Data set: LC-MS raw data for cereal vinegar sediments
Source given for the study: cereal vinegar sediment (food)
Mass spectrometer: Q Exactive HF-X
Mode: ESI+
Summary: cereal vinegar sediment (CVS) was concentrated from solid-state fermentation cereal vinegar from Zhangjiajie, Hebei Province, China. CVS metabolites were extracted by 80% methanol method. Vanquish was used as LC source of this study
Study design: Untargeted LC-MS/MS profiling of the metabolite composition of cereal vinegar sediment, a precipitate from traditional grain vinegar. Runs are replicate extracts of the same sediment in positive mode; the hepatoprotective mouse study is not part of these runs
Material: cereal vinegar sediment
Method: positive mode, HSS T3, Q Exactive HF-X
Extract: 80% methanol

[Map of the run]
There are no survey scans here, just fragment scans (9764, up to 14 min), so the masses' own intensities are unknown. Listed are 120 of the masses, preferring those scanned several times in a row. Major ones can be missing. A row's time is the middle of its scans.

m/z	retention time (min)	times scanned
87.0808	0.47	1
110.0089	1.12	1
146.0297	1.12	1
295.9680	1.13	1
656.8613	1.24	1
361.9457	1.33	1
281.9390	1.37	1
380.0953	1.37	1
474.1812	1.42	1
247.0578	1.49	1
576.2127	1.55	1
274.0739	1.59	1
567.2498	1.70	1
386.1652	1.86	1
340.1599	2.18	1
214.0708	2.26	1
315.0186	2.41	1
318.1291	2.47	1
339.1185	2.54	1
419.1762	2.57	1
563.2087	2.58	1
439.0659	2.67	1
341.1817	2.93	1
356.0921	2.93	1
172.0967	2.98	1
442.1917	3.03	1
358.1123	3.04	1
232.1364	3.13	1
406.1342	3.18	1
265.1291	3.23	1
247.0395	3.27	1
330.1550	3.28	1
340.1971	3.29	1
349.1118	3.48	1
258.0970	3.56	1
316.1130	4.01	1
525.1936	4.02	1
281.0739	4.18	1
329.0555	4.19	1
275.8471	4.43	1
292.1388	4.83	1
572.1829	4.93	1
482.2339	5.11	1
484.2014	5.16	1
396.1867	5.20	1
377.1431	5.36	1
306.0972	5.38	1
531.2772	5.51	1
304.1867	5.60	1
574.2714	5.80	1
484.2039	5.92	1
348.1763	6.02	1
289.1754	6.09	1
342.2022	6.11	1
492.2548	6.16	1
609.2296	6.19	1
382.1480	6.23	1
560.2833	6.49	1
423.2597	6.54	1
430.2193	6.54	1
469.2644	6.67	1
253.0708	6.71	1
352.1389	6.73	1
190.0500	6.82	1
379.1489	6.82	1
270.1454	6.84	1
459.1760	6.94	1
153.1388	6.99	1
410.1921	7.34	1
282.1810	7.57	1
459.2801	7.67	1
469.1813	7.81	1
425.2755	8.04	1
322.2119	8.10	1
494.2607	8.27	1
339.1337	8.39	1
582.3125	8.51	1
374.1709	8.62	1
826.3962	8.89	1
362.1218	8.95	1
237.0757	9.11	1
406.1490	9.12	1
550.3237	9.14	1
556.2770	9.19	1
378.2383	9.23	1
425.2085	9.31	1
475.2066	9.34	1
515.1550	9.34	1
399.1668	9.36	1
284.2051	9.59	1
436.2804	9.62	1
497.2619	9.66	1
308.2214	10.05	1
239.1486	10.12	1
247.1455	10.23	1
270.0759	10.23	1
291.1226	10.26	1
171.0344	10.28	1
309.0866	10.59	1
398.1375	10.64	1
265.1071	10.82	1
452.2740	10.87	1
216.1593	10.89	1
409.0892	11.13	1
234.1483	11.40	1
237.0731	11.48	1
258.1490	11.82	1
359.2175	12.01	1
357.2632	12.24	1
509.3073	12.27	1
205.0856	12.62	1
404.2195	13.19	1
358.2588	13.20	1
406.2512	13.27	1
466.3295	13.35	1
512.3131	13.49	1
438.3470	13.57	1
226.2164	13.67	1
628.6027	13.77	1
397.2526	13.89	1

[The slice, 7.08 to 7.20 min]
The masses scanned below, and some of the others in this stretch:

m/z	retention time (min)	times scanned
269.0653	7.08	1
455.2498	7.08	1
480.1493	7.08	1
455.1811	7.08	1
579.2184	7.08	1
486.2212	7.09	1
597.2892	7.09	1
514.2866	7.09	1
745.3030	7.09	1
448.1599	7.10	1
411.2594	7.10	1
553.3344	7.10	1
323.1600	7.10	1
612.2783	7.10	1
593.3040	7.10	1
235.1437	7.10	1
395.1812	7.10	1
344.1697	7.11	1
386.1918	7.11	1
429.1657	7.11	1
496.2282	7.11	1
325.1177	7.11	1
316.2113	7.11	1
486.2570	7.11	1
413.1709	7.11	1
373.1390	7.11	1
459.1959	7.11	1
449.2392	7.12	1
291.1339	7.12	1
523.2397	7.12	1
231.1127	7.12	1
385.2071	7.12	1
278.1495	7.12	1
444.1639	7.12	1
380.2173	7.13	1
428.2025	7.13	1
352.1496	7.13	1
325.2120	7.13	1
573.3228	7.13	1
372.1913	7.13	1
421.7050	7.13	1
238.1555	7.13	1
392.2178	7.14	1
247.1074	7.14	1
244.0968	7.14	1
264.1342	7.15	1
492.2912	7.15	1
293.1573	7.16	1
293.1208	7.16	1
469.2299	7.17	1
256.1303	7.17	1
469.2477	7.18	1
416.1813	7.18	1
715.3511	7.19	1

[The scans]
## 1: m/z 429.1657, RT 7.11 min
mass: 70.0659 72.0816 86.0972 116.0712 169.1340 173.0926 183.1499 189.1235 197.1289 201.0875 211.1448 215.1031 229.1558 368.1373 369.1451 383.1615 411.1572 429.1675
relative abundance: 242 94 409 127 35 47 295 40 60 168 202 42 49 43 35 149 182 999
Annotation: Ion C22H25N2O7+; neutral C22H24N2O7, RDBE 12; structure open.
Assigned peaks: m/z 70.0659 C4H8N+; m/z 72.0816 C4H10N+; m/z 86.0972 C5H12N+; m/z 116.0712 C5H10NO2+; m/z 169.1340 C9H17N2O+; m/z 173.0926 C7H13N2O3+; m/z 183.1499 C10H19N2O+; m/z 189.1235 C8H17N2O3+; m/z 197.1289 C10H17N2O2+; m/z 201.0875 C8H13N2O4+; m/z 211.1448 C11H19N2O2+; m/z 215.1031 C9H15N2O4+; m/z 368.1373 C20H20N2O5+•; m/z 369.1451 C20H21N2O5+ (C2H4O2 lost); m/z 383.1615 C21H23N2O5+ (CH2O2 lost); m/z 411.1572 C22H23N2O6+ (H2O lost); m/z 429.1675 C22H25N2O7+ precursor

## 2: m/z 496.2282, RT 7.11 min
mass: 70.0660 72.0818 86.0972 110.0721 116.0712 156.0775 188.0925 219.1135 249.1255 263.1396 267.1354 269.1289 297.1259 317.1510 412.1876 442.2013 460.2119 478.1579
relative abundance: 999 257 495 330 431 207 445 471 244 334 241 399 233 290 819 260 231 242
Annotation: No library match. No formula scored well. Small ions: 156.0775 C6H10N3O2+, 116.0712 C5H10NO2+, 110.0721 C5H8N3+, 86.0972 C5H12N+, 70.0660 C4H8N+.

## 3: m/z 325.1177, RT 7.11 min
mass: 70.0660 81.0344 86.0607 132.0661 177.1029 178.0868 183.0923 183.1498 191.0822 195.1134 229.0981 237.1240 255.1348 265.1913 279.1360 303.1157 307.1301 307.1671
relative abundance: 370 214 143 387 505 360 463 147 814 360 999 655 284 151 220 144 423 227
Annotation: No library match. Candidate ion formulas, none certain: C18H17N2O4+, score 0.59. The first would be C18H16N2O4 as [M+H]+. Assuming C18H17N2O4+: peaks explained: 229.0981 C13H13N2O2+, 191.0822 C10H11N2O2+, 183.0923 C12H11N2+, 178.0868 C10H12NO2+, 177.1029 C10H13N2O+, 132.0661 C5H10NO3+, 86.0607 C4H8NO+, 81.0344 C5H5O+, 70.0660 C4H8N+.

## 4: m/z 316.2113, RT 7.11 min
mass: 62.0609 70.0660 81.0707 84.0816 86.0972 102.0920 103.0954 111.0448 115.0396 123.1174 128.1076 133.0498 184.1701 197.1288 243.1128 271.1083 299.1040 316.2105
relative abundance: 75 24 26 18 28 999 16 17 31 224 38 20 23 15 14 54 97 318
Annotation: C16H30NO5+; most likely C16H29NO5 as [M+H]+. No structure assigned. Likely class: Fatty Acyls.
Assigned peaks: m/z 62.0609 C2H8NO+; m/z 102.0920 C5H12NO+; m/z 123.1174 C9H15+; m/z 316.2105 C16H30NO5+ precursor
Chance of each structure for C16H29NO5 [M+H]+: COC(=O)CCC(=O)OCCN1C(C)(C)CC(O)CC1(C)C 0.11; CC1(C)CC(OC(=O)CCCC(=O)O)CC(C)(C)N1CCO (in silico) 0.03; COC(=O)CCC(=O)OC1CC(C)(C)N(CCO)C(C)(C)C1 (in silico) 0.03; something else 0.83

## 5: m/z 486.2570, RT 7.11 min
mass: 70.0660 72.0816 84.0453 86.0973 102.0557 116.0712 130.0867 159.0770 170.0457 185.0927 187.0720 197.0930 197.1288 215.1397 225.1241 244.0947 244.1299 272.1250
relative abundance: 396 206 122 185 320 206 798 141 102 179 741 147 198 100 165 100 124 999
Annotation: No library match. Candidate ion formulas, none certain: C24H37N3NaO6+, score 0.14. Small ions: 170.0457 C7H8NO4+, 159.0770 C6H11N2O3+, 130.0867 C6H12NO2+, 116.0712 C5H10NO2+, 102.0557 C4H8NO2+, 86.0973 C5H12N+, 84.0453 C4H6NO+, 72.0816 C4H10N+, 70.0660 C4H8N+.

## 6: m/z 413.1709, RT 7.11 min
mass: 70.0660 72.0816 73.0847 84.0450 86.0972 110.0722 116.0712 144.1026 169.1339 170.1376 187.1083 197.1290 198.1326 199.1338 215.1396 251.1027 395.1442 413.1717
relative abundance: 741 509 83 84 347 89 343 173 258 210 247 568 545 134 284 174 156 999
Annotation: Best ion formula, uncertain: C22H25N2O6+. Another ion of the same compound would help confirm this.
Assigned peaks: m/z 70.0660 C4H8N+; m/z 72.0816 C4H10N+; m/z 84.0450 C4H6NO+; m/z 86.0972 C5H12N+; m/z 116.0712 C5H10NO2+; m/z 144.1026 C7H14NO2+; m/z 169.1339 C9H17N2O+; m/z 187.1083 C8H15N2O3+; m/z 197.1290 C10H17N2O2+; m/z 215.1396 C10H19N2O3+; m/z 413.1717 C22H25N2O6+ precursor

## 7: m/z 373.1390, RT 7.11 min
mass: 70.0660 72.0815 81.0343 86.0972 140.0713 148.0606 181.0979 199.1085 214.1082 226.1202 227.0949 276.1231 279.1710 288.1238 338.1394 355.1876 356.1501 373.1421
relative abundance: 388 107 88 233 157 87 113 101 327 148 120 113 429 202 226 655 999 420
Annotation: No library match. No formula scored well. Small ions: 140.0713 C7H10NO2+, 86.0972 C5H12N+, 81.0343 C5H5O+, 72.0815 C4H10N+, 70.0660 C4H8N+.

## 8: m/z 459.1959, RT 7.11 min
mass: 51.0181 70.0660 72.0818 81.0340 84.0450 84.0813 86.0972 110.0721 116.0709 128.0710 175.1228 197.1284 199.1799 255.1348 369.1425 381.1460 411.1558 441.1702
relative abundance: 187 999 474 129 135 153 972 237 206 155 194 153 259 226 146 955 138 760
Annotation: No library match. No formula scored well. Small ions: 128.0710 C6H10NO2+, 116.0709 C5H10NO2+, 110.0721 C5H8N3+, 86.0972 C5H12N+, 84.0813 C5H10N+, 84.0450 C4H6NO+, 81.0340 C5H5O+, 70.0660 C4H8N+.

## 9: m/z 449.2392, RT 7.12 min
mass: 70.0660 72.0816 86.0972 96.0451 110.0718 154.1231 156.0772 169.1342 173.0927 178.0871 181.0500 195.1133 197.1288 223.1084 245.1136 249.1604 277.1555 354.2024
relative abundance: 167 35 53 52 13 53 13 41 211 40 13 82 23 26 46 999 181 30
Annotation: C22H33N4O6+; most likely C22H32N4O6 as [M+H]+. No structure assigned.
Assigned peaks: m/z 70.0660 C4H8N+; m/z 86.0972 C5H12N+; m/z 96.0451 C5H6NO+; m/z 154.1231 C9H16NO+; m/z 169.1342 C9H17N2O+; m/z 173.0927 C7H13N2O3+; m/z 178.0871 C10H12NO2+; m/z 195.1133 C10H15N2O2+; m/z 245.1136 C10H17N2O5+; m/z 249.1604 C14H21N2O2+; m/z 277.1555 C15H21N2O3+

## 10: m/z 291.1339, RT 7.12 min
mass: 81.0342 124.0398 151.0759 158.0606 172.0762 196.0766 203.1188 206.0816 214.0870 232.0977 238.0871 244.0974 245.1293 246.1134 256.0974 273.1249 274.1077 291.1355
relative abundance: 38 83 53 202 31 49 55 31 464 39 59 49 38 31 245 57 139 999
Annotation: Composition C15H19N2O4+; not identified further.
Assigned peaks: m/z 81.0342 C5H5O+; m/z 124.0398 C6H6NO2+; m/z 151.0759 C9H11O2+; m/z 158.0606 C10H8NO+; m/z 172.0762 C11H10NO+; m/z 196.0766 C13H10NO+; m/z 203.1188 C12H15N2O+ (C3H4O3 lost); m/z 206.0816 C11H12NO3+ (C4H7NO lost); m/z 214.0870 C13H12NO2+ (C2H7NO2 lost); m/z 232.0977 C13H14NO3+ (C2H5NO lost); m/z 238.0871 C15H12NO2+ (2 H2O + NH3 lost); m/z 244.0974 C14H14NO3+ (CH5NO lost); m/z 245.1293 C14H17N2O2+ (CH2O2 lost); m/z 246.1134 C14H16NO3+ (CH3NO lost); m/z 256.0974 C15H14NO3+ (H2O + NH3 lost); m/z 273.1249 C15H17N2O3+ (H2O lost); m/z 274.1077 C15H16NO4+ (NH3 lost); m/z 291.1355 C15H19N2O4+ precursor

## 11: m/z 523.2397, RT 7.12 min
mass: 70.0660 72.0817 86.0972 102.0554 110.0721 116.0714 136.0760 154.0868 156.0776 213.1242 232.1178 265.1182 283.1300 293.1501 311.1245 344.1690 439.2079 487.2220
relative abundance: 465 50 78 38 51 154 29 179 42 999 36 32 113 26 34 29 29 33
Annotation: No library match. Candidate ion formulas, none certain: C24H35N4O9+, score 0.15. Small ions: 154.0868 C8H12NO2+, 116.0714 C5H10NO2+, 110.0721 C5H8N3+, 86.0972 C5H12N+, 70.0660 C4H8N+.

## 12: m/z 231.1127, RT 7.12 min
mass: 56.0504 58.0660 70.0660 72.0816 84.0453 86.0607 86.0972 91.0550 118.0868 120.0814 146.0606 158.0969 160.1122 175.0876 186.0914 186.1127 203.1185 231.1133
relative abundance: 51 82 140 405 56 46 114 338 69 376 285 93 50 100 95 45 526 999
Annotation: Composition C13H15N2O2+; not identified further.
Assigned peaks: m/z 56.0504 C3H6N+; m/z 58.0660 C3H8N+; m/z 70.0660 C4H8N+; m/z 72.0816 C4H10N+; m/z 84.0453 C4H6NO+; m/z 86.0607 C4H8NO+; m/z 91.0550 C7H7+; m/z 120.0814 C8H10N+; m/z 146.0606 C9H8NO+ (C4H7NO lost); m/z 158.0969 C11H12N+ (C2H3NO2 lost); m/z 160.1122 C11H14N+ (C2HNO2 lost); m/z 175.0876 C10H11N2O+ (C3H4O lost); m/z 186.0914 C12H12NO+ (CH3NO lost); m/z 203.1185 C12H15N2O+ (CO lost); m/z 231.1133 C13H15N2O2+ precursor

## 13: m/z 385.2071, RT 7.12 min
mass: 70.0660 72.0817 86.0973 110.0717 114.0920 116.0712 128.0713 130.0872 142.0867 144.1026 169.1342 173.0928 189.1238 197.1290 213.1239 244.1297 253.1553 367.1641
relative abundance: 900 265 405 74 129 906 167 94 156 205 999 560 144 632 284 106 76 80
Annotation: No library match. No formula scored well. Small ions: 173.0928 C7H13N2O3+, 169.1342 C9H17N2O+, 144.1026 C7H14NO2+, 142.0867 C7H12NO2+, 130.0872 C6H12NO2+, 128.0713 C6H10NO2+, 116.0712 C5H10NO2+, 114.0920 C6H12NO+, 110.0717 C5H8N3+, 86.0973 C5H12N+, 72.0817 C4H10N+, 70.0660 C4H8N+.

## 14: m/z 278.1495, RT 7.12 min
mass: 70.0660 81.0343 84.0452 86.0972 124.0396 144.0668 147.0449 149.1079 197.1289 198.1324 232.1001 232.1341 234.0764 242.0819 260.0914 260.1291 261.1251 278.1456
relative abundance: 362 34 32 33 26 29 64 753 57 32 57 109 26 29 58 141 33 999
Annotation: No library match. Candidate ion formulas, none certain: C14H20N3O3+, score 0.90. The first would be C14H19N3O3 as [M+H]+. Assuming C14H20N3O3+: peaks explained: 261.1251 C14H17N2O3+, 197.1289 C10H17N2O2+, 149.1079 C9H13N2+, 147.0449 C9H7O2+, 86.0972 C5H12N+, 84.0452 C4H6NO+, 81.0343 C5H5O+, 70.0660 C4H8N+. Precursor loses C5H7NO3 to 149.1079.

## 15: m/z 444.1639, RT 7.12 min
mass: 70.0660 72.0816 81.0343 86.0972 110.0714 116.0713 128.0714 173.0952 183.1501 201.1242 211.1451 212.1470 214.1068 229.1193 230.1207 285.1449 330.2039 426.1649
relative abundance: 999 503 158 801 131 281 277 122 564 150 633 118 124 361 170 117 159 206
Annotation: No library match. No formula scored well. Small ions: 128.0714 C6H10NO2+, 116.0713 C5H10NO2+, 110.0714 C5H8N3+, 86.0972 C5H12N+, 81.0343 C5H5O+, 72.0816 C4H10N+, 70.0660 C4H8N+.

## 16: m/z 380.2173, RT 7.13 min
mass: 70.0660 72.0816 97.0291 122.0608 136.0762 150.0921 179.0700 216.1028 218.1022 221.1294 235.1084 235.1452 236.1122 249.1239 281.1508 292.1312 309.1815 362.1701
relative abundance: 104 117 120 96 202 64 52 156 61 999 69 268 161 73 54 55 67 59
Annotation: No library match. Candidate ion formulas, none certain: C19H30N3O5+, score 0.38. Small ions: 150.0921 C9H12NO+, 136.0762 C8H10NO+, 122.0608 C7H8NO+, 97.0291 C5H5O2+, 72.0816 C4H10N+, 70.0660 C4H8N+.

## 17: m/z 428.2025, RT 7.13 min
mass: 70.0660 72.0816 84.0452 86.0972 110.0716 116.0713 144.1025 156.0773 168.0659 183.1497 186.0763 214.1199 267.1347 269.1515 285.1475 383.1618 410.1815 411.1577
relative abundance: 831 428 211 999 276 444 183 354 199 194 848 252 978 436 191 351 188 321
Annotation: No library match. Candidate ion formulas, none certain: C19H30N3O8+, score 0.47. Small ions: 156.0773 C6H10N3O2+, 144.1025 C7H14NO2+, 116.0713 C5H10NO2+, 110.0716 C5H8N3+, 86.0972 C5H12N+, 84.0452 C4H6NO+, 72.0816 C4H10N+, 70.0660 C4H8N+.

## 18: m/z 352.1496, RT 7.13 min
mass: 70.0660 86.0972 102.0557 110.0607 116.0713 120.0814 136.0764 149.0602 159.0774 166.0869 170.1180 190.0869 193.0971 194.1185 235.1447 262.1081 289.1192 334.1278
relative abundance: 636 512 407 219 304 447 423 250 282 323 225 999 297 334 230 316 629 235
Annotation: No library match. Candidate ion formulas, none certain: C16H22N3O6+, score 0.77. The first would be C16H21N3O6 as [M+H]+. Assuming C16H22N3O6+: fragment formulas: 289.1192 C15H17N2O4+, 262.1081 C14H16NO4+, 235.1447 C13H19N2O2+, 194.1185 C11H16NO2+, 193.0971 C10H13N2O2+, 190.0869 C11H12NO2+, 170.1180 C9H16NO2+, 166.0869 C9H12NO2+, 159.0774 C6H11N2O3+, 149.0602 C9H9O2+, 136.0764 C8H10NO+, 120.0814 C8H10N+, 116.0713 C5H10NO2+, 110.0607 C6H8NO+, 102.0557 C4H8NO2+, 86.0972 C5H12N+, 70.0660 C4H8N+.

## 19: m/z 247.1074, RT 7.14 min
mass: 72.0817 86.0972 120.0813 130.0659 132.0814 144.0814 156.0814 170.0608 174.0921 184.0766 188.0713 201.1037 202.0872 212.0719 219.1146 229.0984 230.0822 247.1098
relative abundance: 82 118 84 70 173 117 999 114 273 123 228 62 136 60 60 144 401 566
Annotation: Composition C13H15N2O3+; not identified further.
Assigned peaks: m/z 72.0817 C4H10N+; m/z 120.0813 C8H10N+; m/z 130.0659 C9H8N+; m/z 132.0814 C9H10N+; m/z 144.0814 C10H10N+; m/z 156.0814 C11H10N+ (C2H5NO3 lost); m/z 170.0608 C11H8NO+ (C2H7NO2 lost); m/z 174.0921 C11H12NO+ (C2H3NO2 lost); m/z 184.0766 C12H10NO+ (CH5NO2 lost); m/z 188.0713 C11H10NO2+ (C2H5NO lost); m/z 201.1037 C12H13N2O+ (CH2O2 lost); m/z 202.0872 C12H12NO2+ (CH3NO lost); m/z 212.0719 C13H10NO2+ (H2O + NH3 lost); m/z 219.1146 C12H15N2O2+ (CO lost); m/z 229.0984 C13H13N2O2+ (H2O lost); m/z 230.0822 C13H12NO3+ (NH3 lost); m/z 247.1098 C13H15N2O3+ precursor

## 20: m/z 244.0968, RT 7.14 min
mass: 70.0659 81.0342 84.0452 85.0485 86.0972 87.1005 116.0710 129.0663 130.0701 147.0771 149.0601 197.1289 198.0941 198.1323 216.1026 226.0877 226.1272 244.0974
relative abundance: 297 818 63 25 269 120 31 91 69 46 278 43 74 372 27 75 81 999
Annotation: Composition C14H14NO3+; not identified further.
Assigned peaks: m/z 70.0659 C4H8N+; m/z 81.0342 C5H5O+; m/z 84.0452 C4H6NO+; m/z 149.0601 C9H9O2+ (C5H5NO lost); m/z 226.0877 C14H12NO2+ (H2O lost); m/z 244.0974 C14H14NO3+ precursor

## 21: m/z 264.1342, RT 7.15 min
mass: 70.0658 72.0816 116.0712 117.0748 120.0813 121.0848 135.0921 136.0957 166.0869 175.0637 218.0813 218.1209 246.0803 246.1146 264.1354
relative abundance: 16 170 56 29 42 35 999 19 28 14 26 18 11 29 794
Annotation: Best ion formula, uncertain: C13H18N3O3+.
Assigned peaks: m/z 72.0816 C4H10N+; m/z 116.0712 C5H10NO2+; m/z 120.0813 C8H10N+; m/z 135.0921 C8H11N2+; m/z 264.1354 C13H18N3O3+ precursor

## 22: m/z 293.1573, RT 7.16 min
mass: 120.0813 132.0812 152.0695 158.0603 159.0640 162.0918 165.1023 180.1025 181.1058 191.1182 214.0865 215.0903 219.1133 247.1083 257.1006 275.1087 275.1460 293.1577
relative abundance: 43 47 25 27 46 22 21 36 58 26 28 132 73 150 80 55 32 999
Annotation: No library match. No formula scored well. Small ions: 120.0813 C8H10N+.

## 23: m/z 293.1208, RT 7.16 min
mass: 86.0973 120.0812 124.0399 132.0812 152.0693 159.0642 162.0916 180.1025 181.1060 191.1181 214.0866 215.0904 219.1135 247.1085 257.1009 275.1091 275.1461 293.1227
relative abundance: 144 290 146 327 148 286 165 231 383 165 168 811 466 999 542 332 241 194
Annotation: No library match. No formula scored well. Precursor loses 2 H2O to 257.1009. Small ions: 124.0399 C6H6NO2+, 86.0973 C5H12N+.

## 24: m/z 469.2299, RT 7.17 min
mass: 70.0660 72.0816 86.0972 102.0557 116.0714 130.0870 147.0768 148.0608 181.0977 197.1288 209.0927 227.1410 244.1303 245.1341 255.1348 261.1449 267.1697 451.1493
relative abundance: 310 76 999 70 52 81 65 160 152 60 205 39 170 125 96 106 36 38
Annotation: C21H33N4O8+; most likely C21H32N4O8 as [M+H]+. No structure assigned.
Assigned peaks: m/z 70.0660 C4H8N+; m/z 72.0816 C4H10N+; m/z 86.0972 C5H12N+; m/z 102.0557 C4H8NO2+; m/z 116.0714 C5H10NO2+; m/z 130.0870 C6H12NO2+; m/z 147.0768 C5H11N2O3+; m/z 148.0608 C5H10NO4+; m/z 181.0977 C9H13N2O2+; m/z 197.1288 C10H17N2O2+; m/z 209.0927 C10H13N2O3+; m/z 244.1303 C10H18N3O4+; m/z 245.1341 C19H17+; m/z 255.1348 C12H19N2O4+; m/z 261.1449 C11H21N2O5+

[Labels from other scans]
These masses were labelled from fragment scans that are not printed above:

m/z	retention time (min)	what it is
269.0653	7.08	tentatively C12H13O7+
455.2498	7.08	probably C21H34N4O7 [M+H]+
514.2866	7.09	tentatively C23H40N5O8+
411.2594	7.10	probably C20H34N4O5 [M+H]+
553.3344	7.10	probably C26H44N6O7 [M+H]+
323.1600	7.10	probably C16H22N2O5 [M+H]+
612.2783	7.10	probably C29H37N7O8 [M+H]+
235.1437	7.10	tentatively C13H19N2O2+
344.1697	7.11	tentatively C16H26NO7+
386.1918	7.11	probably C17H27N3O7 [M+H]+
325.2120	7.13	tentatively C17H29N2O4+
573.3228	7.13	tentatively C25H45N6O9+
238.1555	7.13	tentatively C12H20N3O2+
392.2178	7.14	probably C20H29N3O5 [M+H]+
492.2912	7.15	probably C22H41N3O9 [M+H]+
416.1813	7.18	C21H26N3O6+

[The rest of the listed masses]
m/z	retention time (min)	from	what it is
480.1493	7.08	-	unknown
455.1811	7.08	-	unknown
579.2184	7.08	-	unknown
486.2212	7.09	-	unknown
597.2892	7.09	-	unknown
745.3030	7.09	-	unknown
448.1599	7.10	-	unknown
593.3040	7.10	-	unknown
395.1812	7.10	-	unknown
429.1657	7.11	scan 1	C22H25N2O7+
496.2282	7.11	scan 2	unknown
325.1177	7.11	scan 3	unknown
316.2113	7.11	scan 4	probably C16H29NO5 [M+H]+
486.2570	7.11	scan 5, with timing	probably [M+NH4]+ of the molecule that gives 469.2299 (C21H32N4O8)
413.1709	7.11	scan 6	tentatively C22H25N2O6+
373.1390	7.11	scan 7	unknown
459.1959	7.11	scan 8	unknown
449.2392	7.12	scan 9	probably C22H32N4O6 [M+H]+
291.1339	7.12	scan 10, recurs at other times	C15H19N2O4+ (perhaps background, or a peak's tail)
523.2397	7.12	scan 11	unknown
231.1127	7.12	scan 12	C13H15N2O2+
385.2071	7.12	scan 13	unknown
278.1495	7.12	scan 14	unknown
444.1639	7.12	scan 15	unknown
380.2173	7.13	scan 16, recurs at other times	unknown (perhaps background, or a peak's tail)
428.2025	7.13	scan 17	unknown
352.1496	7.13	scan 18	unknown
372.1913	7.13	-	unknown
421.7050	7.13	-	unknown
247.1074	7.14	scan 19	C13H15N2O3+
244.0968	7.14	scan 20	C14H14NO3+
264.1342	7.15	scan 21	tentatively C13H18N3O3+
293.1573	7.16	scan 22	unknown
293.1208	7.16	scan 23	unknown
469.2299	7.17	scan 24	probably C21H32N4O8 [M+H]+
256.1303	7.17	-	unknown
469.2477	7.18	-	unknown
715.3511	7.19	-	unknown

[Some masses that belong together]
- At 7.17 min, 2 masses probably come from one molecule, C21H32N4O8: 469.2299 [M+H]+ and 486.2570 [M+NH4]+.